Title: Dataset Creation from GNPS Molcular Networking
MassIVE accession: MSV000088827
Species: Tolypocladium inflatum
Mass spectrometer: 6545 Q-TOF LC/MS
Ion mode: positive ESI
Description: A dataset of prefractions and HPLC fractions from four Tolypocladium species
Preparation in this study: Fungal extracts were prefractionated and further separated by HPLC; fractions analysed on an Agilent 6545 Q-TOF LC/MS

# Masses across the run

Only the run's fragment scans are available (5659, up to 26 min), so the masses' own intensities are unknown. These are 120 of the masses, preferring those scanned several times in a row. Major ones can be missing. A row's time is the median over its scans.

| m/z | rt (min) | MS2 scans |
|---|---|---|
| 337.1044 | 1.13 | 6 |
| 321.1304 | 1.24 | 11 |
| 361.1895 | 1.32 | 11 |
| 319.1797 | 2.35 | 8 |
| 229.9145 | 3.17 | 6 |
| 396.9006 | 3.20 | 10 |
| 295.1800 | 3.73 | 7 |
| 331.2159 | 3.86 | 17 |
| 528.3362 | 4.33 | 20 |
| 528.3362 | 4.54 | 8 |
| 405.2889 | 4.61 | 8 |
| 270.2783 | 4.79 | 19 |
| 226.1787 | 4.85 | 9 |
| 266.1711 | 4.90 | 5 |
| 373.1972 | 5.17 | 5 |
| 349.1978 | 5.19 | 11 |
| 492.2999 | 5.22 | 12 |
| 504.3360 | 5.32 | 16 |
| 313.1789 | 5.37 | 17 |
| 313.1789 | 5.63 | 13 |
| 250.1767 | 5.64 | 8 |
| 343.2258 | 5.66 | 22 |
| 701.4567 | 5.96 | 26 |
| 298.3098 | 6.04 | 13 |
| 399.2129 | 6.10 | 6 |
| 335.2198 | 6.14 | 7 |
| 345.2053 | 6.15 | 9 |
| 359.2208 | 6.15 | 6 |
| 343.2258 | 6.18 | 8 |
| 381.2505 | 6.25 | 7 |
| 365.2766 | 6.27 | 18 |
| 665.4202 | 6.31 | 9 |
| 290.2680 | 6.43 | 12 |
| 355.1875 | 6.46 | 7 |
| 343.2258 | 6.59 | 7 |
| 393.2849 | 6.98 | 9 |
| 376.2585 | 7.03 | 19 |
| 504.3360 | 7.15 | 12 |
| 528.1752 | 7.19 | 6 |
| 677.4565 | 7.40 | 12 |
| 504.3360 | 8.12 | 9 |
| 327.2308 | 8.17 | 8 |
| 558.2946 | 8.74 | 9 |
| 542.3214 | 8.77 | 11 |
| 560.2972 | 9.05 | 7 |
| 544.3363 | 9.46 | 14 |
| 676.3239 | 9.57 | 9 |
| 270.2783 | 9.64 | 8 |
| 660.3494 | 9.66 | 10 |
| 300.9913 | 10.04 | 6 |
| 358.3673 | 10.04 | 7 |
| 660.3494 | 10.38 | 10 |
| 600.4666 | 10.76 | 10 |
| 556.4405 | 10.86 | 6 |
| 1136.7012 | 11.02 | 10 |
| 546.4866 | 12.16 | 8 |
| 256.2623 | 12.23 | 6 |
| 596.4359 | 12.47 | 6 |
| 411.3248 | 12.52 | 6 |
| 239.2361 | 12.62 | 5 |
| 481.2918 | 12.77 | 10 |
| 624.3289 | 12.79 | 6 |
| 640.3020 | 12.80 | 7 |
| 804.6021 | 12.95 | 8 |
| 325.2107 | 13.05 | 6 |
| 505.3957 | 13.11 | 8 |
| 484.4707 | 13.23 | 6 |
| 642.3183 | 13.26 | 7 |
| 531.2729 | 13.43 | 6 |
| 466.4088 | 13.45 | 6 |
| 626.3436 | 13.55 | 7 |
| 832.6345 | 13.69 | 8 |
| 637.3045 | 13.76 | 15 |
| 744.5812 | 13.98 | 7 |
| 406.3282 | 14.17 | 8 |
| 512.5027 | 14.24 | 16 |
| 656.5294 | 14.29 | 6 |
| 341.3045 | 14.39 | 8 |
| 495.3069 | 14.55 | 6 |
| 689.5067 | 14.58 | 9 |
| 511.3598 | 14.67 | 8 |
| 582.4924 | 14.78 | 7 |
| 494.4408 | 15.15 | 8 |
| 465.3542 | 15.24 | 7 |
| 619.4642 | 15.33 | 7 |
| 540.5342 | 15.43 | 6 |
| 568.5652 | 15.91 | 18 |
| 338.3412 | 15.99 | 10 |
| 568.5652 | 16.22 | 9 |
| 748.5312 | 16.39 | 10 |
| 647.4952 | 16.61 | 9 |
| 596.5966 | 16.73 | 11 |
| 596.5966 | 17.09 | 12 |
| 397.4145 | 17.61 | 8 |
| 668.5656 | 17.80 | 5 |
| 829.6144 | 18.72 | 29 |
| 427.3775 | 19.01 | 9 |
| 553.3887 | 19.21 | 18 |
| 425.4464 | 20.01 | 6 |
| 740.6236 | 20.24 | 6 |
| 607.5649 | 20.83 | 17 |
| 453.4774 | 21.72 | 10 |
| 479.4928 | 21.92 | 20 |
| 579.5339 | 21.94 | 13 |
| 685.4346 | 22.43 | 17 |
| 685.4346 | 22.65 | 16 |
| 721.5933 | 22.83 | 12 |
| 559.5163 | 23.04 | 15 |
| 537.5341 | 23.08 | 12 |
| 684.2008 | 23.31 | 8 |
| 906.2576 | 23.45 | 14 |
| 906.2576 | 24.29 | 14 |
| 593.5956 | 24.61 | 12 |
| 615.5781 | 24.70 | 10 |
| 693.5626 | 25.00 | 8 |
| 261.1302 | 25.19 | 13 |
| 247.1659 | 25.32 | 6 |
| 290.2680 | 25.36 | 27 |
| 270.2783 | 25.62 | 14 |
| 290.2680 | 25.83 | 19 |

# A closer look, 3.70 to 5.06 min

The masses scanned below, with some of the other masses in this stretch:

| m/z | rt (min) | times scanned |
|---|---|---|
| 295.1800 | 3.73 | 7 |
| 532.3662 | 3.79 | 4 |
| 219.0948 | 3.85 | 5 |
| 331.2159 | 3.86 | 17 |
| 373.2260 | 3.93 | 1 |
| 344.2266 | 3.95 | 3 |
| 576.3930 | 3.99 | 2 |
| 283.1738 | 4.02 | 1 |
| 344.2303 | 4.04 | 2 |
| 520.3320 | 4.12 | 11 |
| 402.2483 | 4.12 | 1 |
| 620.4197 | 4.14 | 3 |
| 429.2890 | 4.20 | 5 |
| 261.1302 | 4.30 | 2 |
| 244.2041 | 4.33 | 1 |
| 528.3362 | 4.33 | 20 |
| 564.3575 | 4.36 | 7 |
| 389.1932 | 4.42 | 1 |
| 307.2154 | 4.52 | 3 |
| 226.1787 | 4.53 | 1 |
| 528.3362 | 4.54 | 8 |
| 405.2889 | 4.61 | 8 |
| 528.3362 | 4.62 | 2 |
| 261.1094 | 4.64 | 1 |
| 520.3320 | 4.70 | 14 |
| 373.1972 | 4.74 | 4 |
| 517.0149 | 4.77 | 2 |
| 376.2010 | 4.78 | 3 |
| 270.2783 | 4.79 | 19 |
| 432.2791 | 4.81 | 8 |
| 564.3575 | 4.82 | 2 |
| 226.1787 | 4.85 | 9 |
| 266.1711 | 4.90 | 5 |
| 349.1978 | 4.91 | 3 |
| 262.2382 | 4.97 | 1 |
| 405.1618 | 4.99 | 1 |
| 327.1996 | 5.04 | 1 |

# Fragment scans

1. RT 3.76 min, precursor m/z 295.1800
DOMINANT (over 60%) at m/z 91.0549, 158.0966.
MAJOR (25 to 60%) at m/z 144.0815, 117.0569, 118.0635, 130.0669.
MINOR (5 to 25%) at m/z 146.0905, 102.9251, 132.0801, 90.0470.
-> Ion formula C19H23N2O+; adduct and structure open.
Peak assignments:
90.0470 C7H6+•
91.0549 C7H7+
117.0569 C8H7N+•
132.0801 C9H10N+
144.0815 C10H10N+
158.0966 C11H12N+

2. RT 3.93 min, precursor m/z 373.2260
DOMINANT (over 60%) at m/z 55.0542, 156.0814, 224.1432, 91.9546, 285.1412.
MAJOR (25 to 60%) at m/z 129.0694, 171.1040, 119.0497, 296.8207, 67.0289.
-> Tentative composition C25H29N2O+.
Peak assignments:
55.0542 C4H7+
67.0289 C3H3N2+
119.0497 C8H7O+
129.0694 C10H9+
156.0814 C11H10N+
171.1040 C12H13N+•
224.1432 C16H18N+

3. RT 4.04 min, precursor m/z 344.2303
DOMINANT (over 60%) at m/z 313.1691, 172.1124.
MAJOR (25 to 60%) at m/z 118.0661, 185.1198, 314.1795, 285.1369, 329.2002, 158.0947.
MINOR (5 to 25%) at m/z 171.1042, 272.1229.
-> Unassigned.

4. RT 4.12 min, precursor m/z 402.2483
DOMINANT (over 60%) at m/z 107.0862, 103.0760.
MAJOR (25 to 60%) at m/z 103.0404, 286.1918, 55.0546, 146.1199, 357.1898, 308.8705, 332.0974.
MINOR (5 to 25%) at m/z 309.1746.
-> Fragments with one fitting formula: 107.0862 C8H11+, 103.0760 C5H11O2+, 55.0546 C4H7+.

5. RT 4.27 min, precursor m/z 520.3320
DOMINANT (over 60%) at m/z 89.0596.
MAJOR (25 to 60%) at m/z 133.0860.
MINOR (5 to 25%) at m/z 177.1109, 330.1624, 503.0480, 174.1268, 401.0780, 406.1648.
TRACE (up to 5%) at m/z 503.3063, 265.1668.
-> [M+NH4]+ of C22H46O12: undecaethylene glycol, OCCOCCOCCOCCOCCOCCOCCOCCOCCOCCOCCO. Class: Organooxygen compounds.
Possible structures for C22H46O12 [M+NH4]+ (probability):
undecaethylene glycol, OCCOCCOCCOCCOCCOCCOCCOCCOCCOCCOCCO, p=92%
other, p=8%
Peak assignments:
89.0596 C4H9O2+ (piece *CCOCCO)
133.0860 C6H13O3+ (piece *CCOCCOCCO)
503.3063 C22H47O12+

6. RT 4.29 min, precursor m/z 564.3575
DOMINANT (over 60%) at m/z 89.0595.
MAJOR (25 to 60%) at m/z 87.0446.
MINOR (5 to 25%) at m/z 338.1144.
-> Tentatively dodecaethylene glycol, OCCOCCOCCOCCOCCOCCOCCOCCOCCOCCOCCOCCO (C24H50O13, [M+NH4]+).
Possible structures for C24H50O13 [M+NH4]+ (probability):
dodecaethylene glycol, OCCOCCOCCOCCOCCOCCOCCOCCOCCOCCOCCOCCO, p=65%
OCCOCCOCCOCCOCCOCCCCOCCOCCOCCOCCOCCOO, p=4%
other, p=31%
Peak assignments:
87.0446 C4H7O2+
89.0595 C4H9O2+

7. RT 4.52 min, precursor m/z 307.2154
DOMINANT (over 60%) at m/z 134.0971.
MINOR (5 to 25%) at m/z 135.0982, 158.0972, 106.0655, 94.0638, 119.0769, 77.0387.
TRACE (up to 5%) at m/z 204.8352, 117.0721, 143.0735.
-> Likely formula C21H26N2 ([M+H]+, ion C21H27N2+).
Peak assignments:
77.0387 C6H5+
106.0655 C7H8N+
134.0971 C9H12N+
158.0972 C11H12N+

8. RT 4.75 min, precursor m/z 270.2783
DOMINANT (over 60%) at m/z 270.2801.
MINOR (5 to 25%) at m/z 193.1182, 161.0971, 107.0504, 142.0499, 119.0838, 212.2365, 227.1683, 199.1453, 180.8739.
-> Tentative composition C17H36NO+. A better scan would help confirm this.

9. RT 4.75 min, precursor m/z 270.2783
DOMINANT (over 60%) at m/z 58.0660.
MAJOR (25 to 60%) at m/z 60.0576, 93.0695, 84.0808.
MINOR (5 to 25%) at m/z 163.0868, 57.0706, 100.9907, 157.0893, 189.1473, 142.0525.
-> Tentative composition C17H36NO+.
Peak assignments:
57.0706 C4H9+
58.0660 C3H8N+
84.0808 C5H10N+
93.0695 C7H9+

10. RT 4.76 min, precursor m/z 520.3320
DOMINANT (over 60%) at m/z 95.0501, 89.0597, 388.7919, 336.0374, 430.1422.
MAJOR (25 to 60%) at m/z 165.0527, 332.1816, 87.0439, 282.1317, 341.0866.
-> [M+NH4]+ of C22H46O12, probably undecaethylene glycol, OCCOCCOCCOCCOCCOCCOCCOCCOCCOCCOCCO. Much of the strong signal is not assigned to this ion.

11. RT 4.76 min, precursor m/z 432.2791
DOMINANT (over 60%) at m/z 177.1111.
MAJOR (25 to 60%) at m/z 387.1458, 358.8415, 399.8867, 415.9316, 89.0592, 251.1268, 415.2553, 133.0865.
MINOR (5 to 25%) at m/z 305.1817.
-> Tentative composition C18H42NO10+. A better scan would help confirm this. Much of the strong signal is not assigned to this ion.

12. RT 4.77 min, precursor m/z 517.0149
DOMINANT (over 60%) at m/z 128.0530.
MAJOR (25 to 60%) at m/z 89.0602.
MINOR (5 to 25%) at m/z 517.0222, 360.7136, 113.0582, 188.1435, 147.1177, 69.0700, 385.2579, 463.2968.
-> Fragments with one fitting formula: 147.1177 C11H15+, 89.0602 C4H9O2+, 69.0700 C5H9+.

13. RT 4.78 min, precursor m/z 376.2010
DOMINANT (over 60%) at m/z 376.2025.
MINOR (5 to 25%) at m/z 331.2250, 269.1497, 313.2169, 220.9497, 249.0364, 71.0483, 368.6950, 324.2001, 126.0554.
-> Tentative composition C23H26N3O2+. A better scan would help confirm this.

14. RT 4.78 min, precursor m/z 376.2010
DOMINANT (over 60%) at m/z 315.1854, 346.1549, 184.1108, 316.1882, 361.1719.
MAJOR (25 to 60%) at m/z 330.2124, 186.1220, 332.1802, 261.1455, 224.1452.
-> Likely formula C23H25N3O2 ([M+H]+, ion C23H26N3O2+).

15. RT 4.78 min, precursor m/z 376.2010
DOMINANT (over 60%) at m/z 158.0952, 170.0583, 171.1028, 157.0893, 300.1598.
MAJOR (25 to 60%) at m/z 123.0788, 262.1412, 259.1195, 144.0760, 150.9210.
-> Likely formula C23H25N3O2 ([M+H]+, ion C23H26N3O2+).

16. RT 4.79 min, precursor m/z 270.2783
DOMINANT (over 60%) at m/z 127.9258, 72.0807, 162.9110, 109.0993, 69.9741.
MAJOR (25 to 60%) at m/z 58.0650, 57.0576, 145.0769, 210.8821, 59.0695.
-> Tentative composition C17H36NO+. A better scan would help confirm this. Much of the strong signal is not assigned to this ion.

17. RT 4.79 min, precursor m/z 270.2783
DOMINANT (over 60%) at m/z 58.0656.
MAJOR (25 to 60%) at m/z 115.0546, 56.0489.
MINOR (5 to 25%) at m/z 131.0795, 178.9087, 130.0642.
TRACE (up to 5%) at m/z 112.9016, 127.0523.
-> Tentative composition C17H36NO+.
Peak assignments:
56.0489 C3H6N+
58.0656 C3H8N+

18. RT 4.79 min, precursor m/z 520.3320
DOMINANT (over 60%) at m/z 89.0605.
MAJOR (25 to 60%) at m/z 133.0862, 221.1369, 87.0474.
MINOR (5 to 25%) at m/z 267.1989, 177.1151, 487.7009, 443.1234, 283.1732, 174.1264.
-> Ion formula C22H50NO12+; adduct and structure open. A better scan would help confirm this.
Peak assignments:
89.0605 C4H9O2+
133.0862 C6H13O3+
177.1151 C11H15NO+•
267.1989 C19H25N+•

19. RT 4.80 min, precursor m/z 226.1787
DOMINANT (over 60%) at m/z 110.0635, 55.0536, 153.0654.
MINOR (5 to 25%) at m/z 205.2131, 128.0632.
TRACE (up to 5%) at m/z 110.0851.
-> Tentative composition C13H24NO2+. A better scan would help confirm this. Much of the strong signal is not assigned to this ion.

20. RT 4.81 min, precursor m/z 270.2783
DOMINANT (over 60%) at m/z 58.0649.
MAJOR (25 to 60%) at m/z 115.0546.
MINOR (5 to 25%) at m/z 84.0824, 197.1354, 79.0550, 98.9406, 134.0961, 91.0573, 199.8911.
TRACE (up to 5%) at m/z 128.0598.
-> Tentative composition C17H36NO+.
Peak assignments:
58.0649 C3H8N+
79.0550 C6H7+

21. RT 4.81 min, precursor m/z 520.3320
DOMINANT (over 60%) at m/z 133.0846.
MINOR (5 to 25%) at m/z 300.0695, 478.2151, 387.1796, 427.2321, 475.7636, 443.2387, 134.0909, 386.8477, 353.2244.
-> Ion formula C22H50NO12+; adduct and structure open. A better scan would help confirm this. Much of the strong signal is not assigned to this ion.

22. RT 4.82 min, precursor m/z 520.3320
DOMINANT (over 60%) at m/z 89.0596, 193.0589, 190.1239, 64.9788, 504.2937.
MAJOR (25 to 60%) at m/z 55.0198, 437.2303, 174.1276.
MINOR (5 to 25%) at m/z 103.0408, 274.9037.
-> Tentative composition C22H50NO12+.

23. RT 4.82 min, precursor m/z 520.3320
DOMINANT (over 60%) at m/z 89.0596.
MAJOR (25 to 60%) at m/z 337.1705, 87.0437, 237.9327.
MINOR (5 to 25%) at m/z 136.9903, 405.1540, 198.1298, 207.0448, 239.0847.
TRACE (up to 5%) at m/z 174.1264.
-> [M+NH4]+ of C22H46O12, probably undecaethylene glycol, OCCOCCOCCOCCOCCOCCOCCOCCOCCOCCOCCO.
Possible structures for C22H46O12 [M+NH4]+ (probability):
undecaethylene glycol, OCCOCCOCCOCCOCCOCCOCCOCCOCCOCCOCCO, p=83%
other, p=17%
Peak assignments:
87.0437 C4H7O2+
89.0596 C4H9O2+ (piece *CCOCCO)

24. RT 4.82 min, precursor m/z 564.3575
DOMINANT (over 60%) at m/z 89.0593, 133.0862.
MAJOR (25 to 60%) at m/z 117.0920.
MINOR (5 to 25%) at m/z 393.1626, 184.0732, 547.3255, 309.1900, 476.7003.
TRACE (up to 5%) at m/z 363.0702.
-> [M+NH4]+ of C24H50O13; probably dodecaethylene glycol, OCCOCCOCCOCCOCCOCCOCCOCCOCCOCCOCCOCCO or a near isomer. Class: Organooxygen compounds.
Possible structures for C24H50O13 [M+NH4]+ (probability):
dodecaethylene glycol, OCCOCCOCCOCCOCCOCCOCCOCCOCCOCCOCCOCCO, p=46%
other, p=54%
Peak assignments:
89.0593 C4H9O2+
117.0920 C6H13O2+
133.0862 C6H13O3+
309.1900 C14H29O7+

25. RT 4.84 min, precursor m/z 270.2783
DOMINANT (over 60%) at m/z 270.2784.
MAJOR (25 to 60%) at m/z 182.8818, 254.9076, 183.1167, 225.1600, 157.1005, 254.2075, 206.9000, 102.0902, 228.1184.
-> Tentative composition C17H36NO+. A better scan would help confirm this. Much of the strong signal is not assigned to this ion.

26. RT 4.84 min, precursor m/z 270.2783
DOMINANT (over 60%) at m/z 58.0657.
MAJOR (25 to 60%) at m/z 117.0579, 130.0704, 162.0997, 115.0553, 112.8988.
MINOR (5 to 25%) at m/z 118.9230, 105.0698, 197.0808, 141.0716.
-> Ion formula C17H36NO+; adduct and structure open. A better scan would help confirm this.

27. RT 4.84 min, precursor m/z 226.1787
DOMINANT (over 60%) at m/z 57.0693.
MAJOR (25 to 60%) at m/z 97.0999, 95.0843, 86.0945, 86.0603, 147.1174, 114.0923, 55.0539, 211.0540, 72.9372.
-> Ion formula C13H24NO2+; adduct and structure open. A better scan would help confirm this.

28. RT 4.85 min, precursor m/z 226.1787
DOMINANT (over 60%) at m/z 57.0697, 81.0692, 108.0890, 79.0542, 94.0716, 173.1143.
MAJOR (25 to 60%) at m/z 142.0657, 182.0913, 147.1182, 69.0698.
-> Ion formula C13H24NO2+; adduct and structure open. A better scan would help confirm this. Much of the strong signal is not assigned to this ion.

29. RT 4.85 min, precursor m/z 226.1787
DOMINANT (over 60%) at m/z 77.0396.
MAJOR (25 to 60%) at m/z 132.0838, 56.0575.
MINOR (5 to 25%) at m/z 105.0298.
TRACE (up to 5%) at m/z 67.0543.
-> Ion formula C13H24NO2+; adduct and structure open. A better scan would help confirm this. Much of the strong signal is not assigned to this ion.

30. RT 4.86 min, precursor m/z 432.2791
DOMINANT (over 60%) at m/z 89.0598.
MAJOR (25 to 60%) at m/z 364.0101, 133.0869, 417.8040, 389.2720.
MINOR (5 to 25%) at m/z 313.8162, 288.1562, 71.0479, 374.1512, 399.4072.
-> Tentative composition C18H42NO10+.

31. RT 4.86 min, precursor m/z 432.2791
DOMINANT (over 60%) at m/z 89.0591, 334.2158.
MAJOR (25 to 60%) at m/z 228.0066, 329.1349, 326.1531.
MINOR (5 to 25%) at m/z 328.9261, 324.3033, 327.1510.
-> Tentative composition C18H42NO10+. A better scan would help confirm this. Much of the strong signal is not assigned to this ion.

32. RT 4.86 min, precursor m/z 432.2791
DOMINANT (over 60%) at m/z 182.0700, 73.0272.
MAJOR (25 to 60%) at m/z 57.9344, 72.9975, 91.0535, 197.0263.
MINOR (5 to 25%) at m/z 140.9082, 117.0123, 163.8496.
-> Tentative composition C18H42NO10+. A better scan would help confirm this. Much of the strong signal is not assigned to this ion.

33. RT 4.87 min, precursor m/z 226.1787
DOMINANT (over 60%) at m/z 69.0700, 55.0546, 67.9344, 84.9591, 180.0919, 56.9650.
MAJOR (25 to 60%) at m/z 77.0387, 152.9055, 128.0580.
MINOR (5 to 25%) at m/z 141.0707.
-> Tentative composition C13H24NO2+. A better scan would help confirm this. Much of the strong signal is not assigned to this ion.

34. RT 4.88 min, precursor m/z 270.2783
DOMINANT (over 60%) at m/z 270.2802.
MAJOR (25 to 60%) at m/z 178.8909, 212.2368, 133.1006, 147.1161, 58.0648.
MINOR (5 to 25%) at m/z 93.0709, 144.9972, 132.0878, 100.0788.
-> Tentative composition C17H36NO+. A better scan would help confirm this.

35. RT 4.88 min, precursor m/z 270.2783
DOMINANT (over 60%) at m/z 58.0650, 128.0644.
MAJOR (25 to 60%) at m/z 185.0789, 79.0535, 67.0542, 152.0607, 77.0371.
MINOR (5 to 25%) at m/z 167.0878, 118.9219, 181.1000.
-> Tentative composition C17H36NO+. Much of the strong signal is not assigned to this ion.

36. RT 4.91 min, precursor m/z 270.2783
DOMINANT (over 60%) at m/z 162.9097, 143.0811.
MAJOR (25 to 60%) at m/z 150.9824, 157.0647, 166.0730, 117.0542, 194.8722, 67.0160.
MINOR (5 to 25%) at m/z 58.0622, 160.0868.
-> Tentative composition C17H36NO+. A better scan would help confirm this. Much of the strong signal is not assigned to this ion.

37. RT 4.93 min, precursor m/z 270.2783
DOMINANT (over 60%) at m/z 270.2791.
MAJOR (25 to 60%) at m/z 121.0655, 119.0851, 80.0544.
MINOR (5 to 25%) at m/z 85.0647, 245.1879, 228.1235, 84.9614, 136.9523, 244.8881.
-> Tentative composition C17H36NO+.

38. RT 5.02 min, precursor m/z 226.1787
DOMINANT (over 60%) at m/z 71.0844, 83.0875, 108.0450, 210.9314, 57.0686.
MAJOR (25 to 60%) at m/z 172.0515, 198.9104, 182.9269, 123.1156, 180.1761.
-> Tentative composition C13H24NO2+. A better scan would help confirm this. Much of the strong signal is not assigned to this ion.

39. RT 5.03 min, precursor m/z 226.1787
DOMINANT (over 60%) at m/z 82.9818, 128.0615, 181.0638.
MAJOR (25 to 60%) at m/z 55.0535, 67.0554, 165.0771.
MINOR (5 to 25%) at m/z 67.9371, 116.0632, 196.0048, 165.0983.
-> Tentative composition C13H24NO2+. A better scan would help confirm this. Much of the strong signal is not assigned to this ion.

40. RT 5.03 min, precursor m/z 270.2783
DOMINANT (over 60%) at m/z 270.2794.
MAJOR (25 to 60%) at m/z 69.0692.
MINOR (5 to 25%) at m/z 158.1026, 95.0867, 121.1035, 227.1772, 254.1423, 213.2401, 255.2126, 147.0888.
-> Tentative composition C17H36NO+.

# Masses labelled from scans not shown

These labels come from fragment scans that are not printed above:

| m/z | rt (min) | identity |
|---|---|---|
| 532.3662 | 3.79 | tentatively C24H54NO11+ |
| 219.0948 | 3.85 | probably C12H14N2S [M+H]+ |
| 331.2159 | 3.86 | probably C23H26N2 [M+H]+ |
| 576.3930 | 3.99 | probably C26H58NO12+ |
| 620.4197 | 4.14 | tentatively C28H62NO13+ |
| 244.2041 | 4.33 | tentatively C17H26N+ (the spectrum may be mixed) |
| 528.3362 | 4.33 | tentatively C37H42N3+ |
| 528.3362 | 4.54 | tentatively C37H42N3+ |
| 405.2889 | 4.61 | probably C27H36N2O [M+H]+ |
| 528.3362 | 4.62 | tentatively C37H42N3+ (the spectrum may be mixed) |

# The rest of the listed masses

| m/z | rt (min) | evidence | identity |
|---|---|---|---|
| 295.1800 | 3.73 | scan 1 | C19H23N2O+ |
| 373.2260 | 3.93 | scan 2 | tentatively C25H29N2O+ |
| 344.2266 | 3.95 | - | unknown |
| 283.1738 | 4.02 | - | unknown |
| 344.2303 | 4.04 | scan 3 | unknown |
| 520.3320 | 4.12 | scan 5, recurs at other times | undecaethylene glycol, C22H46O12 [M+NH4]+, usually a lab contaminant (perhaps background, or a peak's tail) |
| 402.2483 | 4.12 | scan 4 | unknown |
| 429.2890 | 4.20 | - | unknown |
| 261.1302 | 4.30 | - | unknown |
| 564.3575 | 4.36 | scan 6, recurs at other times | tentatively dodecaethylene glycol, C24H50O13 [M+NH4]+, usually a lab contaminant (perhaps background, or a peak's tail) |
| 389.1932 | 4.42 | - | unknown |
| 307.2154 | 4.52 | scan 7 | probably C21H26N2 [M+H]+ |
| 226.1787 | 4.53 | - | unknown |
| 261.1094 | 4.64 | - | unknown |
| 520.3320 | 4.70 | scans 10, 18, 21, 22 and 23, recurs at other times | likely undecaethylene glycol, C22H46O12 [M+NH4]+ (the spectrum may be mixed), usually a lab contaminant (perhaps background, or a peak's tail) |
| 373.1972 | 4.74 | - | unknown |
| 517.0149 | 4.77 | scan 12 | unknown |
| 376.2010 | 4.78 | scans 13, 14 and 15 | probably C23H25N3O2 [M+H]+ |
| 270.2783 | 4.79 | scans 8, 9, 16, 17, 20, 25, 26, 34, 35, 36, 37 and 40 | tentatively C17H36NO+ |
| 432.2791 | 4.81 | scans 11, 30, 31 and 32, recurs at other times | tentatively C18H42NO10+ (the spectrum may be mixed) (perhaps background, or a peak's tail) |
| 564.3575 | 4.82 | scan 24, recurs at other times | likely dodecaethylene glycol or an isomer, C24H50O13 [M+NH4]+, usually a lab contaminant (perhaps background, or a peak's tail) |
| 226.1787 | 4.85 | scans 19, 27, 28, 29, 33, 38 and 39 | tentatively C13H24NO2+ (the spectrum may be mixed) |
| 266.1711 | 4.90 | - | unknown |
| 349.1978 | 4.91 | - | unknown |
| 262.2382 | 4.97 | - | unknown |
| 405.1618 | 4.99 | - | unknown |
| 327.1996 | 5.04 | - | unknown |